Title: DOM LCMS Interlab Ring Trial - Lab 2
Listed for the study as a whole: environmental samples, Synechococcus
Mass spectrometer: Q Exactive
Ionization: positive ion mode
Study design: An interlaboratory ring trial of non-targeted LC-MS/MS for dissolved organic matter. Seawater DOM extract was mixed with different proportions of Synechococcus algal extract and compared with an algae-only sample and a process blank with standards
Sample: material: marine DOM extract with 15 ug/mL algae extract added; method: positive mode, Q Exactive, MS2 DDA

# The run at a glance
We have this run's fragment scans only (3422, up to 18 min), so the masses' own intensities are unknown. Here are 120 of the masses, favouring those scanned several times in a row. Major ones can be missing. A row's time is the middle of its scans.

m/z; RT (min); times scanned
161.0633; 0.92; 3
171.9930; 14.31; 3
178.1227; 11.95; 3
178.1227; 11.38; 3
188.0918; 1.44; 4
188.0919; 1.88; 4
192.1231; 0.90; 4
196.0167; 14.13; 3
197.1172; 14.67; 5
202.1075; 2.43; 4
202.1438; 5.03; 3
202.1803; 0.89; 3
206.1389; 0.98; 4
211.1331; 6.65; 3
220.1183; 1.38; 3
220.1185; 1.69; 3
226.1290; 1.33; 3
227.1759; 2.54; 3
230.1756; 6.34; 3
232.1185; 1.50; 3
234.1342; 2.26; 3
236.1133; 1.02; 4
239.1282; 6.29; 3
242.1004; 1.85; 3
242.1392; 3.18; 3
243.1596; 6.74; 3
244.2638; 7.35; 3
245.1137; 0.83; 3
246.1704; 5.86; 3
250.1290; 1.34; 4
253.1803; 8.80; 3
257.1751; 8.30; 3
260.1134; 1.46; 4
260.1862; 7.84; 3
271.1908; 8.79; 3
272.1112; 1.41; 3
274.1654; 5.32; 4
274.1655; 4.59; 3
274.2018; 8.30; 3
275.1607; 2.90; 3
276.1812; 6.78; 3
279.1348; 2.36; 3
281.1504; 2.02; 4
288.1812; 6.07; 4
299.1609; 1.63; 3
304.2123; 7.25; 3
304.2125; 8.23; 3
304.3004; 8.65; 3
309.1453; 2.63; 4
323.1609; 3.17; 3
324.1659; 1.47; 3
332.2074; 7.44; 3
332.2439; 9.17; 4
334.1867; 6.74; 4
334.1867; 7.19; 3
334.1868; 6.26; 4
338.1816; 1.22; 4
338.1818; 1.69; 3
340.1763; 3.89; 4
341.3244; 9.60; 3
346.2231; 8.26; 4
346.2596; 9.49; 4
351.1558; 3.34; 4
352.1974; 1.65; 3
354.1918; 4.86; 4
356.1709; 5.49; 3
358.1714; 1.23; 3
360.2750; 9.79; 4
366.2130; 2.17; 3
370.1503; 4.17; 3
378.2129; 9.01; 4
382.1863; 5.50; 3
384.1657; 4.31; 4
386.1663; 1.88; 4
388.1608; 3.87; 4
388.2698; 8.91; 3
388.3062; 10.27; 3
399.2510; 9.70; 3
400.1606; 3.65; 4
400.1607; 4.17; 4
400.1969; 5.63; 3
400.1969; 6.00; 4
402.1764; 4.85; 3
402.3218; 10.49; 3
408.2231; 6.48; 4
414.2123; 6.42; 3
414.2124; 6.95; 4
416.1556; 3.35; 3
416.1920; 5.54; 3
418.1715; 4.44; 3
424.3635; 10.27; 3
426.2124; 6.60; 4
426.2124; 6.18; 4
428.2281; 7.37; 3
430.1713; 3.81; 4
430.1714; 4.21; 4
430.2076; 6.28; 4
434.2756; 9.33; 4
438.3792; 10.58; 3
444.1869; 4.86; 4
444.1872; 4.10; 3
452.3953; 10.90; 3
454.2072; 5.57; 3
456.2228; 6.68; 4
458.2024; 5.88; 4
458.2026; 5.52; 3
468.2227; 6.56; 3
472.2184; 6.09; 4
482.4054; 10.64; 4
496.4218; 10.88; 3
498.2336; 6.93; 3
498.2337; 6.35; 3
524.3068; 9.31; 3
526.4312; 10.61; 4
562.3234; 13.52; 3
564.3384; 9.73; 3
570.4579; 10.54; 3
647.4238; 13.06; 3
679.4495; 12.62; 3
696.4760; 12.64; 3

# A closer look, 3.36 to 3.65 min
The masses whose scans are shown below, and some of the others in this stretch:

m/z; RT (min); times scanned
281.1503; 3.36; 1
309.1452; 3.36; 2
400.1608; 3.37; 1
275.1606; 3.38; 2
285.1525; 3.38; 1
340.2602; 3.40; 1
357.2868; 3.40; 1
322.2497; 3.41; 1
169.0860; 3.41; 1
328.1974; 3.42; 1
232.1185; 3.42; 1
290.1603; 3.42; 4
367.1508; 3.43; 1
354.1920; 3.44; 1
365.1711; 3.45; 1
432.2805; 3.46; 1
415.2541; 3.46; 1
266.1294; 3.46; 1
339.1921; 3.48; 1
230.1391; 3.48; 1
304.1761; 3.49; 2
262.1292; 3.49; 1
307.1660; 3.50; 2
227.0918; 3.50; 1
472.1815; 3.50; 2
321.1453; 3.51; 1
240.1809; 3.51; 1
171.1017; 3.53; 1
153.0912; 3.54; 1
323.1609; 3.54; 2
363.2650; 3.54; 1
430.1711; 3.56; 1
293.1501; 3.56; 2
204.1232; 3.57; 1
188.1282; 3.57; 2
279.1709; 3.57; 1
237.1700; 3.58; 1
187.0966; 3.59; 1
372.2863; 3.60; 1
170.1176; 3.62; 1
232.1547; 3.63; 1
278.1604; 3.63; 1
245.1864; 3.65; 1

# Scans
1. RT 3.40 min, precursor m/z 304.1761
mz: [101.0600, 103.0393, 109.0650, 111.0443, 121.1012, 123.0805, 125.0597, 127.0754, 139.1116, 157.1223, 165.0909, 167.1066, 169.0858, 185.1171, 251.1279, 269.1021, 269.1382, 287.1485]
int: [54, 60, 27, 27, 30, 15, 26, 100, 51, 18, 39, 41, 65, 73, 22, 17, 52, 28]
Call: C14H26NO6+; most likely C14H22O6 as [M+NH4]+. No structure assigned. Confidence 0.99.
Peak assignments:
- m/z 101.0600 C5H9O2+
- m/z 103.0393 C4H7O3+
- m/z 109.0650 C7H9O+
- m/z 111.0443 C6H7O2+
- m/z 125.0597 C7H9O2+
- m/z 127.0754 C7H11O2+
- m/z 139.1116 C9H15O+
- m/z 157.1223 C9H17O2+
- m/z 165.0909 C10H13O2+
- m/z 167.1066 C10H15O2+
- m/z 169.0858 C9H13O3+
- m/z 185.1171 C10H17O3+
- m/z 251.1279 C14H19O4+ (loss of 2 H2O + NH3)
- m/z 269.1382 C14H21O5+ (loss of H2O + NH3)
- m/z 287.1485 C14H23O6+ (loss of NH3)

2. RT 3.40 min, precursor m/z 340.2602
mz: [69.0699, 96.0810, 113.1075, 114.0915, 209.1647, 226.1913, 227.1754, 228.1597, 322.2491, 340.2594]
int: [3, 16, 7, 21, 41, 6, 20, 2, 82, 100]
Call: Ion formula C18H34N3O3+; adduct and structure open. Confidence 0.99.
Peak assignments:
- m/z 96.0810 C6H10N+
- m/z 113.1075 C6H13N2+
- m/z 114.0915 C6H12NO+
- m/z 209.1647 C12H21N2O+
- m/z 226.1913 C12H24N3O+
- m/z 227.1754 C12H23N2O2+
- m/z 322.2491 C18H32N3O2+ (loss of H2O)
- m/z 340.2594 precursor

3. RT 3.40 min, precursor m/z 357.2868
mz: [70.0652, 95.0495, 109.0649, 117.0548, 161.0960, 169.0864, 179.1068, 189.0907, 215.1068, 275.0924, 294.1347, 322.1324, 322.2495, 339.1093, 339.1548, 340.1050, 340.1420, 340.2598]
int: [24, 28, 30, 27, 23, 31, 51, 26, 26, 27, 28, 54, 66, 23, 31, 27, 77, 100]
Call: Ion formula C18H37N4O3+; adduct and structure open. This ion alone may not settle the call. Confidence 0.95.
Peak assignments:
- m/z 70.0652 C4H8N+
- m/z 95.0495 C6H7O+
- m/z 109.0649 C7H9O+
- m/z 117.0548 C5H9O3+
- m/z 161.0960 C11H13O+
- m/z 169.0864 C9H13O3+
- m/z 179.1068 C11H15O2+
- m/z 189.0907 C12H13O2+
- m/z 322.2495 C18H32N3O2+ (loss of H2O + NH3)
- m/z 340.2598 C18H34N3O3+ (loss of NH3)

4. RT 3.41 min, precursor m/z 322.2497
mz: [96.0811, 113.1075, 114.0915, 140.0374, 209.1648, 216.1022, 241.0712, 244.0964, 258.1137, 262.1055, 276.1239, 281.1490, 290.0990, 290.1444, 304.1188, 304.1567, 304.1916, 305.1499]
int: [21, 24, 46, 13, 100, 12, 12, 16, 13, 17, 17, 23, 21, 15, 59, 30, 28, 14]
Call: Best ion formula, uncertain: C18H32N3O2+. A better scan would help confirm this.

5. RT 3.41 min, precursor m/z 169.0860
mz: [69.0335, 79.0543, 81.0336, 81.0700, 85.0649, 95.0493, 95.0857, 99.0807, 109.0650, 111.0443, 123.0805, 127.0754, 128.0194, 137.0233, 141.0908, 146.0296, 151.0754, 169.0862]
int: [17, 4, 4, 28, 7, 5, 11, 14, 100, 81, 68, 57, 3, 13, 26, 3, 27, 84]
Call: Ion formula C9H13O3+; adduct and structure open. Confidence 1.00.
Peak assignments:
- m/z 69.0335 C4H5O+
- m/z 81.0700 C6H9+ (loss of C3H4O3)
- m/z 85.0649 C5H9O+ (loss of C4H4O2)
- m/z 95.0493 C6H7O+ (loss of C3H6O2)
- m/z 95.0857 C7H11+ (loss of C2H2O3)
- m/z 99.0807 C6H11O+ (loss of C3H2O2)
- m/z 109.0650 C7H9O+ (loss of C2H4O2)
- m/z 111.0443 C6H7O2+ (loss of C3H6O)
- m/z 127.0754 C7H11O2+ (loss of C2H2O)
- m/z 141.0908 C8H13O2+ (loss of CO)
- m/z 151.0754 C9H11O2+ (loss of H2O)
- m/z 169.0862 precursor

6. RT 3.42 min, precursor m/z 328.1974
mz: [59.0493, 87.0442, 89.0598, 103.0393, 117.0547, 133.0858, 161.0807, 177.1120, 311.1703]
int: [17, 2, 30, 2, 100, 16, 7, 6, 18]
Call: [M+NH4]+ of C13H26O8, probably COC(=O)COCCOCCOCCOCCOCCO. Confidence 0.73.
Chance of each structure for C13H26O8 [M+NH4]+:
- COC(=O)COCCOCCOCCOCCOCCO: 73%
- none of these: 27%
Peak assignments:
- m/z 59.0493 C3H7O+
- m/z 89.0598 C4H9O2+
- m/z 117.0547 C5H9O3+
- m/z 133.0858 C6H13O3+
- m/z 161.0807 C7H13O4+
- m/z 177.1120 C8H17O4+
- m/z 311.1703 C13H27O8+ (loss of NH3)

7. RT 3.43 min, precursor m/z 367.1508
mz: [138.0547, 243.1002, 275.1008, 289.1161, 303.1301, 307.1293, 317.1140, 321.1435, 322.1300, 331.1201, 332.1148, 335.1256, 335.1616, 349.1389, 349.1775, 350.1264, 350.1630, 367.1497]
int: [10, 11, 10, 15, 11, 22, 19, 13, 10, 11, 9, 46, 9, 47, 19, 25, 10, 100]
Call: Ion formula C17H23N2O7+; adduct and structure open. A better scan would help confirm this.

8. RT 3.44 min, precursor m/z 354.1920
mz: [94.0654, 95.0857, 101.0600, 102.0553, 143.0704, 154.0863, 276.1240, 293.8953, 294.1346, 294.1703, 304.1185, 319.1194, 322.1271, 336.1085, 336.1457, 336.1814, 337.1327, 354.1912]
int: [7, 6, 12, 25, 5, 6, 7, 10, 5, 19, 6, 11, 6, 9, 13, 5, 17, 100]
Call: Best ion formula, uncertain: C18H28NO6+. The call may need more than this one scan. Confidence 0.69.
Peak assignments:
- m/z 95.0857 C7H11+
- m/z 101.0600 C5H9O2+
- m/z 143.0704 C7H11O3+
- m/z 154.0863 C8H12NO2+
- m/z 276.1240 C15H18NO4+
- m/z 294.1346 C15H20NO5+ (loss of C3H8O)
- m/z 294.1703 C16H24NO4+ (loss of C2H4O2)
- m/z 336.1814 C18H26NO5+ (loss of H2O)
- m/z 354.1912 precursor

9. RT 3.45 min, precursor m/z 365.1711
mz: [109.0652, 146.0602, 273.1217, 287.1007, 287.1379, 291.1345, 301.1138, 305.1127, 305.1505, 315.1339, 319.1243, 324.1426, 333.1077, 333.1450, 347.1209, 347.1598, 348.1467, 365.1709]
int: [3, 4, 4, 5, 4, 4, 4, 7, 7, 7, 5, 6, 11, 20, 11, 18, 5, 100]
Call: Neutral losses: H2O to 347.1598, CH4O to 333.1450, C2H4O2 to 305.1505. Low-mass fragments fit 109.0652 C7H9O+.

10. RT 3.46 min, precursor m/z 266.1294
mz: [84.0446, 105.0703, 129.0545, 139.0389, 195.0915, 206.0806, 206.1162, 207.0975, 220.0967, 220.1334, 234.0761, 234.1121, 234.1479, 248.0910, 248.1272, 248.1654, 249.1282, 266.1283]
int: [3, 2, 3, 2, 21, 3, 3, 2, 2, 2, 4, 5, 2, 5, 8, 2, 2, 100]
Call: Low-mass fragments fit 105.0703 C8H9+, 84.0446 C4H6NO+.

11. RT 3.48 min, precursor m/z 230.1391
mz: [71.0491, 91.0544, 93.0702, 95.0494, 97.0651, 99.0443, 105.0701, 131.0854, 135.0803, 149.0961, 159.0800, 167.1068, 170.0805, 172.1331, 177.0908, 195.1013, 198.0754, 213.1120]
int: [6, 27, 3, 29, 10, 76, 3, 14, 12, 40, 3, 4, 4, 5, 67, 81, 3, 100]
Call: Ion formula C11H20NO4+; adduct and structure open. Confidence 1.00.
Peak assignments:
- m/z 71.0491 C4H7O+
- m/z 91.0544 C7H7+
- m/z 95.0494 C6H7O+
- m/z 97.0651 C6H9O+
- m/z 99.0443 C5H7O2+
- m/z 131.0854 C10H11+
- m/z 135.0803 C9H11O+
- m/z 149.0961 C10H13O+
- m/z 167.1068 C10H15O2+ (loss of CH5NO2)
- m/z 172.1331 C9H18NO2+ (loss of C2H2O2)
- m/z 177.0908 C11H13O2+ (loss of 2 H2O + NH3)
- m/z 195.1013 C11H15O3+ (loss of H2O + NH3)
- m/z 213.1120 C11H17O4+ (loss of NH3)

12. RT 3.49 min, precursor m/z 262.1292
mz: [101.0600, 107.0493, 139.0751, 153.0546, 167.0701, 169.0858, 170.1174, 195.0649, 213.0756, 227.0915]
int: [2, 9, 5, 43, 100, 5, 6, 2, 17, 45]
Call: C11H20NO6+; most likely C11H16O6 as [M+NH4]+. No structure assigned. Confidence 0.99.
Peak assignments:
- m/z 107.0493 C7H7O+
- m/z 139.0751 C8H11O2+
- m/z 153.0546 C8H9O3+
- m/z 167.0701 C9H11O3+
- m/z 169.0858 C9H13O3+ (loss of C2H7NO3)
- m/z 170.1174 C9H16NO2+ (loss of C2H4O4)
- m/z 213.0756 C10H13O5+
- m/z 227.0915 C11H15O5+ (loss of H2O + NH3)

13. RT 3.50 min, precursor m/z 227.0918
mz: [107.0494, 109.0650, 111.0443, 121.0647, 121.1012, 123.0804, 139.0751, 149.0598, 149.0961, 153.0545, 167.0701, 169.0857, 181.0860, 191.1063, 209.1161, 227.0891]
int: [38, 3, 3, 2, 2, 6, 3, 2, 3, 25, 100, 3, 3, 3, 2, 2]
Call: Comes out with scan 12, and together they fit one molecule, C11H16O6, as [M+NH4]+ there and [M+H-H2O]+ here. That would make the ion C11H15O5+.
Peak assignments:
- m/z 107.0494 C7H7O+
- m/z 153.0545 C8H9O3+ (loss of C3H6O2)
- m/z 167.0701 C9H11O3+ (loss of C2H4O2)
- m/z 227.0891 precursor

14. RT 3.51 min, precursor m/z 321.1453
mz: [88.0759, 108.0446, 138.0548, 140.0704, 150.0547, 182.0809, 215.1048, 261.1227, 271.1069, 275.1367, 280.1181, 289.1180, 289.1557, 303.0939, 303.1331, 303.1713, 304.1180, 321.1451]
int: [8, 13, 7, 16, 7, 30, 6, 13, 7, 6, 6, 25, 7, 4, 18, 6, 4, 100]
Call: Ion formula C16H21N2O5+; adduct and structure open. Confidence 0.99.
Peak assignments:
- m/z 88.0759 C4H10NO+
- m/z 108.0446 C6H6NO+
- m/z 138.0548 C7H8NO2+
- m/z 140.0704 C7H10NO2+
- m/z 150.0547 C8H8NO2+
- m/z 182.0809 C9H12NO3+
- m/z 261.1227 C14H17N2O3+ (loss of C2H4O2)
- m/z 271.1069 C15H15N2O3+
- m/z 280.1181 C14H18NO5+ (loss of C2H3N)
- m/z 289.1180 C15H17N2O4+ (loss of CH4O)
- m/z 303.1331 C16H19N2O4+ (loss of H2O)
- m/z 304.1180 C16H18NO5+ (loss of NH3)
- m/z 321.1451 precursor

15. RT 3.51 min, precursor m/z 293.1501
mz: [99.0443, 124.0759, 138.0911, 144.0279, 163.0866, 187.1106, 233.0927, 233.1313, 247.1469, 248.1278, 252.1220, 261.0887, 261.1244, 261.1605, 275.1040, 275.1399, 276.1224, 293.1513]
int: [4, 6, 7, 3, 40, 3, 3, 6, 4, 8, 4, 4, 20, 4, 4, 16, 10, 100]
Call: C15H21N2O4+; most likely C15H20N2O4 as [M+H]+. No structure assigned. Confidence 0.76.
Peak assignments:
- m/z 99.0443 C5H7O2+
- m/z 124.0759 C7H10NO+
- m/z 138.0911 C8H12NO+
- m/z 163.0866 C9H11N2O+
- m/z 233.0927 C12H13N2O3+ (loss of C3H8O)
- m/z 248.1278 C14H18NO3+ (loss of CH3NO)
- m/z 261.1244 C14H17N2O3+ (loss of CH4O)
- m/z 275.1399 C15H19N2O3+ (loss of H2O)
- m/z 276.1224 C15H18NO4+ (loss of NH3)
- m/z 293.1513 precursor

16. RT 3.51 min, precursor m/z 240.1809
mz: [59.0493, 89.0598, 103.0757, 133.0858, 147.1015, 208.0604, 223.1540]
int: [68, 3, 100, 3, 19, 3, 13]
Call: Best structure, with high confidence: Tetraglyme, COCCOCCOCCOCCOC (C10H22O5, [M+NH4]+). Confidence 0.99. Class: Organooxygen compounds.
Chance of each structure for C10H22O5 [M+NH4]+:
- Tetraglyme, COCCOCCOCCOCCOC: 99%
- none of these: 1%
Peak assignments:
- m/z 59.0493 C3H7O+
- m/z 103.0757 C5H11O2+
- m/z 147.1015 C7H15O3+
- m/z 223.1540 C10H23O5+ (loss of NH3)

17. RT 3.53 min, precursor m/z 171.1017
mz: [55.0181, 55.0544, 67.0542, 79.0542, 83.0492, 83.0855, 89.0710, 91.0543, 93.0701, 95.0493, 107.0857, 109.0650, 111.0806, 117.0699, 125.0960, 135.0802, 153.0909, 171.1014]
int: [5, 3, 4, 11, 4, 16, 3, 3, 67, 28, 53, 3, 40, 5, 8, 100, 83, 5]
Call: Ion formula C9H15O3+; adduct and structure open. Confidence 1.00.
Peak assignments:
- m/z 55.0181 C3H3O+
- m/z 79.0542 C6H7+ (loss of C3H8O3)
- m/z 83.0855 C6H11+ (loss of C3H4O3)
- m/z 93.0701 C7H9+ (loss of C2H6O3)
- m/z 95.0493 C6H7O+ (loss of C3H8O2)
- m/z 107.0857 C8H11+ (loss of CH2O2 + H2O)
- m/z 111.0806 C7H11O+ (loss of C2H4O2)
- m/z 117.0699 C9H9+ (loss of 3 H2O)
- m/z 125.0960 C8H13O+ (loss of CH2O2)
- m/z 135.0802 C9H11O+ (loss of 2 H2O)
- m/z 153.0909 C9H13O2+ (loss of H2O)
- m/z 171.1014 precursor

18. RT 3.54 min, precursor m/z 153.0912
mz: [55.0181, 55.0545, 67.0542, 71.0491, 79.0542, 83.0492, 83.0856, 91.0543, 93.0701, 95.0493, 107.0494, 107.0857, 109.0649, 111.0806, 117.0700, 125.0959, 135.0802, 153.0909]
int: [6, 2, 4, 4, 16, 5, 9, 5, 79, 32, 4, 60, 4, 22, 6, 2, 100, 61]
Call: Ion formula C9H13O2+; adduct and structure open. May be an in-source fragment. Confidence 1.00.
Peak assignments:
- m/z 55.0181 C3H3O+ (loss of C6H10O)
- m/z 67.0542 C5H7+ (loss of C4H6O2)
- m/z 79.0542 C6H7+ (loss of C3H6O2)
- m/z 83.0492 C5H7O+ (loss of C4H6O)
- m/z 83.0856 C6H11+ (loss of C3H2O2)
- m/z 91.0543 C7H7+ (loss of C2H6O2)
- m/z 93.0701 C7H9+ (loss of C2H4O2)
- m/z 95.0493 C6H7O+ (loss of C3H6O)
- m/z 107.0857 C8H11+ (loss of CH2O2)
- m/z 111.0806 C7H11O+ (loss of C2H2O)
- m/z 117.0700 C9H9+ (loss of 2 H2O)
- m/z 135.0802 C9H11O+ (loss of H2O)
- m/z 153.0909 precursor

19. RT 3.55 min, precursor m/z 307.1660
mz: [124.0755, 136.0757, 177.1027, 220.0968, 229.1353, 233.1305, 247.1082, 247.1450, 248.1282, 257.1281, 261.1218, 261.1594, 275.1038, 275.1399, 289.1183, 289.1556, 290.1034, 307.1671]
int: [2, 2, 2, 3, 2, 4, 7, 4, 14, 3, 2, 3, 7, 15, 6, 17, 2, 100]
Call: C16H23N2O4+; most likely C16H22N2O4 as [M+H]+. No structure assigned. Confidence 0.80.
Peak assignments:
- m/z 124.0755 C7H10NO+
- m/z 136.0757 C8H10NO+
- m/z 177.1027 C10H13N2O+
- m/z 220.0968 C12H14NO3+ (loss of C4H9NO)
- m/z 247.1082 C13H15N2O3+ (loss of C3H8O)
- m/z 247.1450 C14H19N2O2+ (loss of C2H4O2)
- m/z 248.1282 C14H18NO3+ (loss of C2H5NO)
- m/z 257.1281 C15H17N2O2+
- m/z 261.1594 C15H21N2O2+ (loss of CH2O2)
- m/z 275.1399 C15H19N2O3+ (loss of CH4O)
- m/z 289.1556 C16H21N2O3+ (loss of H2O)
- m/z 307.1671 precursor

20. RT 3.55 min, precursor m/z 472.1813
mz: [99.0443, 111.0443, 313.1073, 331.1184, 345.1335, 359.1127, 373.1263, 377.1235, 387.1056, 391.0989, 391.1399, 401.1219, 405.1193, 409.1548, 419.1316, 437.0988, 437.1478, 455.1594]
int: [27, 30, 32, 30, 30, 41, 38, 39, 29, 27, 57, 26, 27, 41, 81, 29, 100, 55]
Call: C21H30NO11+; most likely C21H26O11 as [M+NH4]+. No structure assigned. Confidence 0.93.
Peak assignments:
- m/z 99.0443 C5H7O2+
- m/z 111.0443 C6H7O2+
- m/z 313.1073 C18H17O5+
- m/z 331.1184 C18H19O6+
- m/z 345.1335 C19H21O6+
- m/z 359.1127 C19H19O7+
- m/z 377.1235 C19H21O8+
- m/z 391.1399 C20H23O8+
- m/z 405.1193 C20H21O9+

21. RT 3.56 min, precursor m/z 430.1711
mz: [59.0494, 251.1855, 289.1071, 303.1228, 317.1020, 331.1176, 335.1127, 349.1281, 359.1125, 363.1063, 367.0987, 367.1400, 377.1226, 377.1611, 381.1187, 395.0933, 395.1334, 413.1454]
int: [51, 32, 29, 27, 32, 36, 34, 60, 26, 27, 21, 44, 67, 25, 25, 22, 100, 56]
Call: C19H28NO10+; most likely C19H24O10 as [M+NH4]+. No structure assigned. Confidence 0.95.
Peak assignments:
- m/z 59.0494 C3H7O+
- m/z 289.1071 C16H17O5+
- m/z 303.1228 C17H19O5+
- m/z 317.1020 C17H17O6+
- m/z 331.1176 C18H19O6+
- m/z 335.1127 C17H19O7+
- m/z 349.1281 C18H21O7+
- m/z 359.1125 C19H19O7+
- m/z 377.1226 C19H21O8+ (loss of 2 H2O + NH3)
- m/z 381.1187 C18H21O9+
- m/z 395.1334 C19H23O9+ (loss of H2O + NH3)
- m/z 413.1454 C19H25O10+ (loss of NH3)

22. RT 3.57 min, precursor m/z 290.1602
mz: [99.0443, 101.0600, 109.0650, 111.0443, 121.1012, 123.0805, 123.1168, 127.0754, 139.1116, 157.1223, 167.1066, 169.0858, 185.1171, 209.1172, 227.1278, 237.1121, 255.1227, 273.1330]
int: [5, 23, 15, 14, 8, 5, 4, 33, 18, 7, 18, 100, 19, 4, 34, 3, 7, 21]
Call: Ion formula C13H24NO6+; adduct and structure open. Confidence 0.99.
Peak assignments:
- m/z 99.0443 C5H7O2+
- m/z 101.0600 C5H9O2+
- m/z 109.0650 C7H9O+
- m/z 111.0443 C6H7O2+
- m/z 123.1168 C9H15+
- m/z 127.0754 C7H11O2+
- m/z 139.1116 C9H15O+
- m/z 157.1223 C9H17O2+
- m/z 167.1066 C10H15O2+
- m/z 169.0858 C9H13O3+
- m/z 185.1171 C10H17O3+
- m/z 209.1172 C12H17O3+
- m/z 227.1278 C12H19O4+ (loss of CH5NO2)
- m/z 255.1227 C13H19O5+ (loss of H2O + NH3)
- m/z 273.1330 C13H21O6+ (loss of NH3)

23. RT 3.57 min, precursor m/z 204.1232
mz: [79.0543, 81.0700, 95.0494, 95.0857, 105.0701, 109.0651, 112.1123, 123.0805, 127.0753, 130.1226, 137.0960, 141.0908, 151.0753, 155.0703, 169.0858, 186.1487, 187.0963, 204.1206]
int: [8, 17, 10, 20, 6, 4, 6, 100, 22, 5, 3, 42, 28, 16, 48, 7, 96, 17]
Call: Ion formula C9H18NO4+; adduct and structure open. Confidence 1.00.
Peak assignments:
- m/z 79.0543 C6H7+
- m/z 81.0700 C6H9+
- m/z 95.0494 C6H7O+
- m/z 95.0857 C7H11+
- m/z 105.0701 C8H9+
- m/z 127.0753 C7H11O2+ (loss of C2H7NO2)
- m/z 141.0908 C8H13O2+ (loss of CH5NO2)
- m/z 151.0753 C9H11O2+ (loss of 2 H2O + NH3)
- m/z 155.0703 C8H11O3+
- m/z 169.0858 C9H13O3+ (loss of H2O + NH3)
- m/z 187.0963 C9H15O4+ (loss of NH3)

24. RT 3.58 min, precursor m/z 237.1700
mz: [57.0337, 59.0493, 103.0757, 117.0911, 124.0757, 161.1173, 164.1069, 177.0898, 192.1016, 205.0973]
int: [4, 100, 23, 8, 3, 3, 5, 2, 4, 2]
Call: C11H25O5+; most likely C11H24O5 as [M+H]+. No structure assigned. Confidence 0.97.
Peak assignments:
- m/z 57.0337 C3H5O+
- m/z 59.0493 C3H7O+
- m/z 103.0757 C5H11O2+
- m/z 117.0911 C6H13O2+

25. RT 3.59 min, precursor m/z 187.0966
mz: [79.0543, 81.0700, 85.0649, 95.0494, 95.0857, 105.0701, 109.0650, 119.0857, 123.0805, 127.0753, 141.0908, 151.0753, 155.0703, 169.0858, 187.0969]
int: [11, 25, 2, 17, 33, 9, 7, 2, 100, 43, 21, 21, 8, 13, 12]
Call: Ion formula C9H15O4+; adduct and structure open. Confidence 1.00.
Peak assignments:
- m/z 79.0543 C6H7+
- m/z 81.0700 C6H9+
- m/z 95.0494 C6H7O+ (loss of C3H8O3)
- m/z 95.0857 C7H11+ (loss of C2H4O4)
- m/z 105.0701 C8H9+
- m/z 109.0650 C7H9O+ (loss of C2H6O3)
- m/z 127.0753 C7H11O2+ (loss of C2H4O2)
- m/z 141.0908 C8H13O2+ (loss of CH2O2)
- m/z 151.0753 C9H11O2+ (loss of 2 H2O)
- m/z 155.0703 C8H11O3+ (loss of CH4O)
- m/z 169.0858 C9H13O3+ (loss of H2O)
- m/z 187.0969 precursor

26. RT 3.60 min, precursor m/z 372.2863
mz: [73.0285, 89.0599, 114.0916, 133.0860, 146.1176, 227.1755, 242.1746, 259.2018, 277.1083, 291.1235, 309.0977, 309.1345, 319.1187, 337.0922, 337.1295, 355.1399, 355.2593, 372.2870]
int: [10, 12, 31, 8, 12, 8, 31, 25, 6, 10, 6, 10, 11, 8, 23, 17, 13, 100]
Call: C19H38N3O4+; most likely C19H37N3O4 as [M+H]+. No structure assigned. Confidence 0.95.
Chance of each structure for C19H37N3O4 [M+H]+:
- COC(=O)CCCCCNC(=O)CCCCCNC(=O)CCCCCN (in silico): 16%
- none of these: 84%
Peak assignments:
- m/z 73.0285 C3H5O2+
- m/z 114.0916 C6H12NO+
- m/z 146.1176 C7H16NO2+
- m/z 227.1755 C12H23N2O2+
- m/z 242.1746 C13H24NO3+
- m/z 259.2018 C13H27N2O3+
- m/z 355.2593 C19H35N2O4+ (loss of NH3)
- m/z 372.2870 precursor

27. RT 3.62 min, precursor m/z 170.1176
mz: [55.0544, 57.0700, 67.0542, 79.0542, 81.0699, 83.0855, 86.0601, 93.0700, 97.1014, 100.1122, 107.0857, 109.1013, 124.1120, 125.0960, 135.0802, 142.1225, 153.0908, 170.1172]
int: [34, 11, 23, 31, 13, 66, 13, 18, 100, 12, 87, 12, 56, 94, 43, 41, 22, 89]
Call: Ion formula C9H16NO2+; adduct and structure open. Confidence 1.00.
Peak assignments:
- m/z 55.0544 C4H7+
- m/z 57.0700 C4H9+
- m/z 67.0542 C5H7+
- m/z 79.0542 C6H7+ (loss of C3H9NO2)
- m/z 81.0699 C6H9+ (loss of C3H7NO2)
- m/z 83.0855 C6H11+ (loss of C3H5NO2)
- m/z 86.0601 C4H8NO+ (loss of C5H8O)
- m/z 93.0700 C7H9+ (loss of C2H7NO2)
- m/z 97.1014 C7H13+ (loss of C2H3NO2)
- m/z 100.1122 C6H14N+ (loss of C3H2O2)
- m/z 107.0857 C8H11+ (loss of CH5NO2)
- m/z 109.1013 C8H13+ (loss of CH3NO2)
- m/z 124.1120 C8H14N+ (loss of CH2O2)
- m/z 125.0960 C8H13O+ (loss of CH3NO)
- m/z 135.0802 C9H11O+ (loss of H2O + NH3)
- m/z 142.1225 C8H16NO+ (loss of CO)
- m/z 153.0908 C9H13O2+ (loss of NH3)
- m/z 170.1172 precursor

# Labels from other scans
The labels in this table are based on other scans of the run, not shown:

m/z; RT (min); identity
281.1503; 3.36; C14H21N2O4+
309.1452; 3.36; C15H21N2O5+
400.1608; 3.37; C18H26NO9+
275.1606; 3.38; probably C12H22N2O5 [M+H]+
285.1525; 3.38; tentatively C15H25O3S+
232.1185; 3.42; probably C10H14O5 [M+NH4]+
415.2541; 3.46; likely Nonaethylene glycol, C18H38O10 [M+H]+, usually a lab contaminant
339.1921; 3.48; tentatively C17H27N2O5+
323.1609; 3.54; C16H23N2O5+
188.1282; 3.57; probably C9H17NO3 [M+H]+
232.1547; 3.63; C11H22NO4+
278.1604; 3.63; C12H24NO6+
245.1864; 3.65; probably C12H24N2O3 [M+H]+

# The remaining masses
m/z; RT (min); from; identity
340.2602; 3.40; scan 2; C18H34N3O3+
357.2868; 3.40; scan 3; probably C18H37N4O3+
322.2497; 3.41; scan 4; tentatively C18H32N3O2+
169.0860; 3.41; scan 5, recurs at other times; C9H13O3+ (perhaps background, or a peak's tail)
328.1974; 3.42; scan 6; likely COC(=O)COCCOCCOCCOCCOCCO, C13H26O8 [M+NH4]+, usually a lab contaminant
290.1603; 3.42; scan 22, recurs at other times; C13H24NO6+ (perhaps background, or a peak's tail)
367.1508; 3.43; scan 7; probably C17H23N2O7+
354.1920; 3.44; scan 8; tentatively C18H28NO6+
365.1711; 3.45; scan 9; not assigned
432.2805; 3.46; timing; probably [M+NH4]+ of the molecule that gives 415.2541 (likely Nonaethylene glycol), usually a lab contaminant
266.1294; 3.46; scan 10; not assigned
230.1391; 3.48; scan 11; C11H20NO4+
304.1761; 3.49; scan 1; probably C14H22O6 [M+NH4]+
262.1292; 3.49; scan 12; probably C11H16O6 [M+NH4]+
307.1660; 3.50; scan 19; probably C16H22N2O4 [M+H]+
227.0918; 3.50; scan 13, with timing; probably [M+H-H2O]+ of the molecule that gives 262.1292 (C11H16O6)
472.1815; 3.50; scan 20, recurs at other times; probably C21H26O11 [M+NH4]+ (perhaps background, or a peak's tail)
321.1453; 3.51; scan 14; C16H21N2O5+
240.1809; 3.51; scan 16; Tetraglyme, C10H22O5 [M+NH4]+, usually a lab contaminant
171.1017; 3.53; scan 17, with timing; probably [M+H-NH3]+ of the molecule that gives 188.1282 (C9H17NO3)
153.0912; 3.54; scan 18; C9H13O2+
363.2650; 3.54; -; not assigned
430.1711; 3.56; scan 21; probably C19H24O10 [M+NH4]+
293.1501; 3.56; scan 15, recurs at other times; probably C15H20N2O4 [M+H]+ (perhaps background, or a peak's tail)
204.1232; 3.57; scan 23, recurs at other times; C9H18NO4+ (perhaps background, or a peak's tail)
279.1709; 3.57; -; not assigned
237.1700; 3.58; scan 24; probably C11H24O5 [M+H]+
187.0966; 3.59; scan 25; C9H15O4+
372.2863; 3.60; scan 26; probably C19H37N3O4 [M+H]+
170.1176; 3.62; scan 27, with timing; probably [M+H-H2O]+ of the molecule that gives 188.1282 (C9H17NO3)

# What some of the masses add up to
- At 3.46 min, 2 masses probably come from one molecule, likely Nonaethylene glycol (C18H38O10), usually a lab contaminant: 415.2541 [M+H]+ and 432.2805 [M+NH4]+.
- At 3.49 min, 2 masses probably come from one molecule, C11H16O6: 262.1292 [M+NH4]+ and 227.0918 [M+H-H2O]+.
- At 3.57 min, 3 masses probably come from one molecule, C9H17NO3: 188.1282 [M+H]+, 170.1176 [M+H-H2O]+ and 171.1017 [M+H-NH3]+.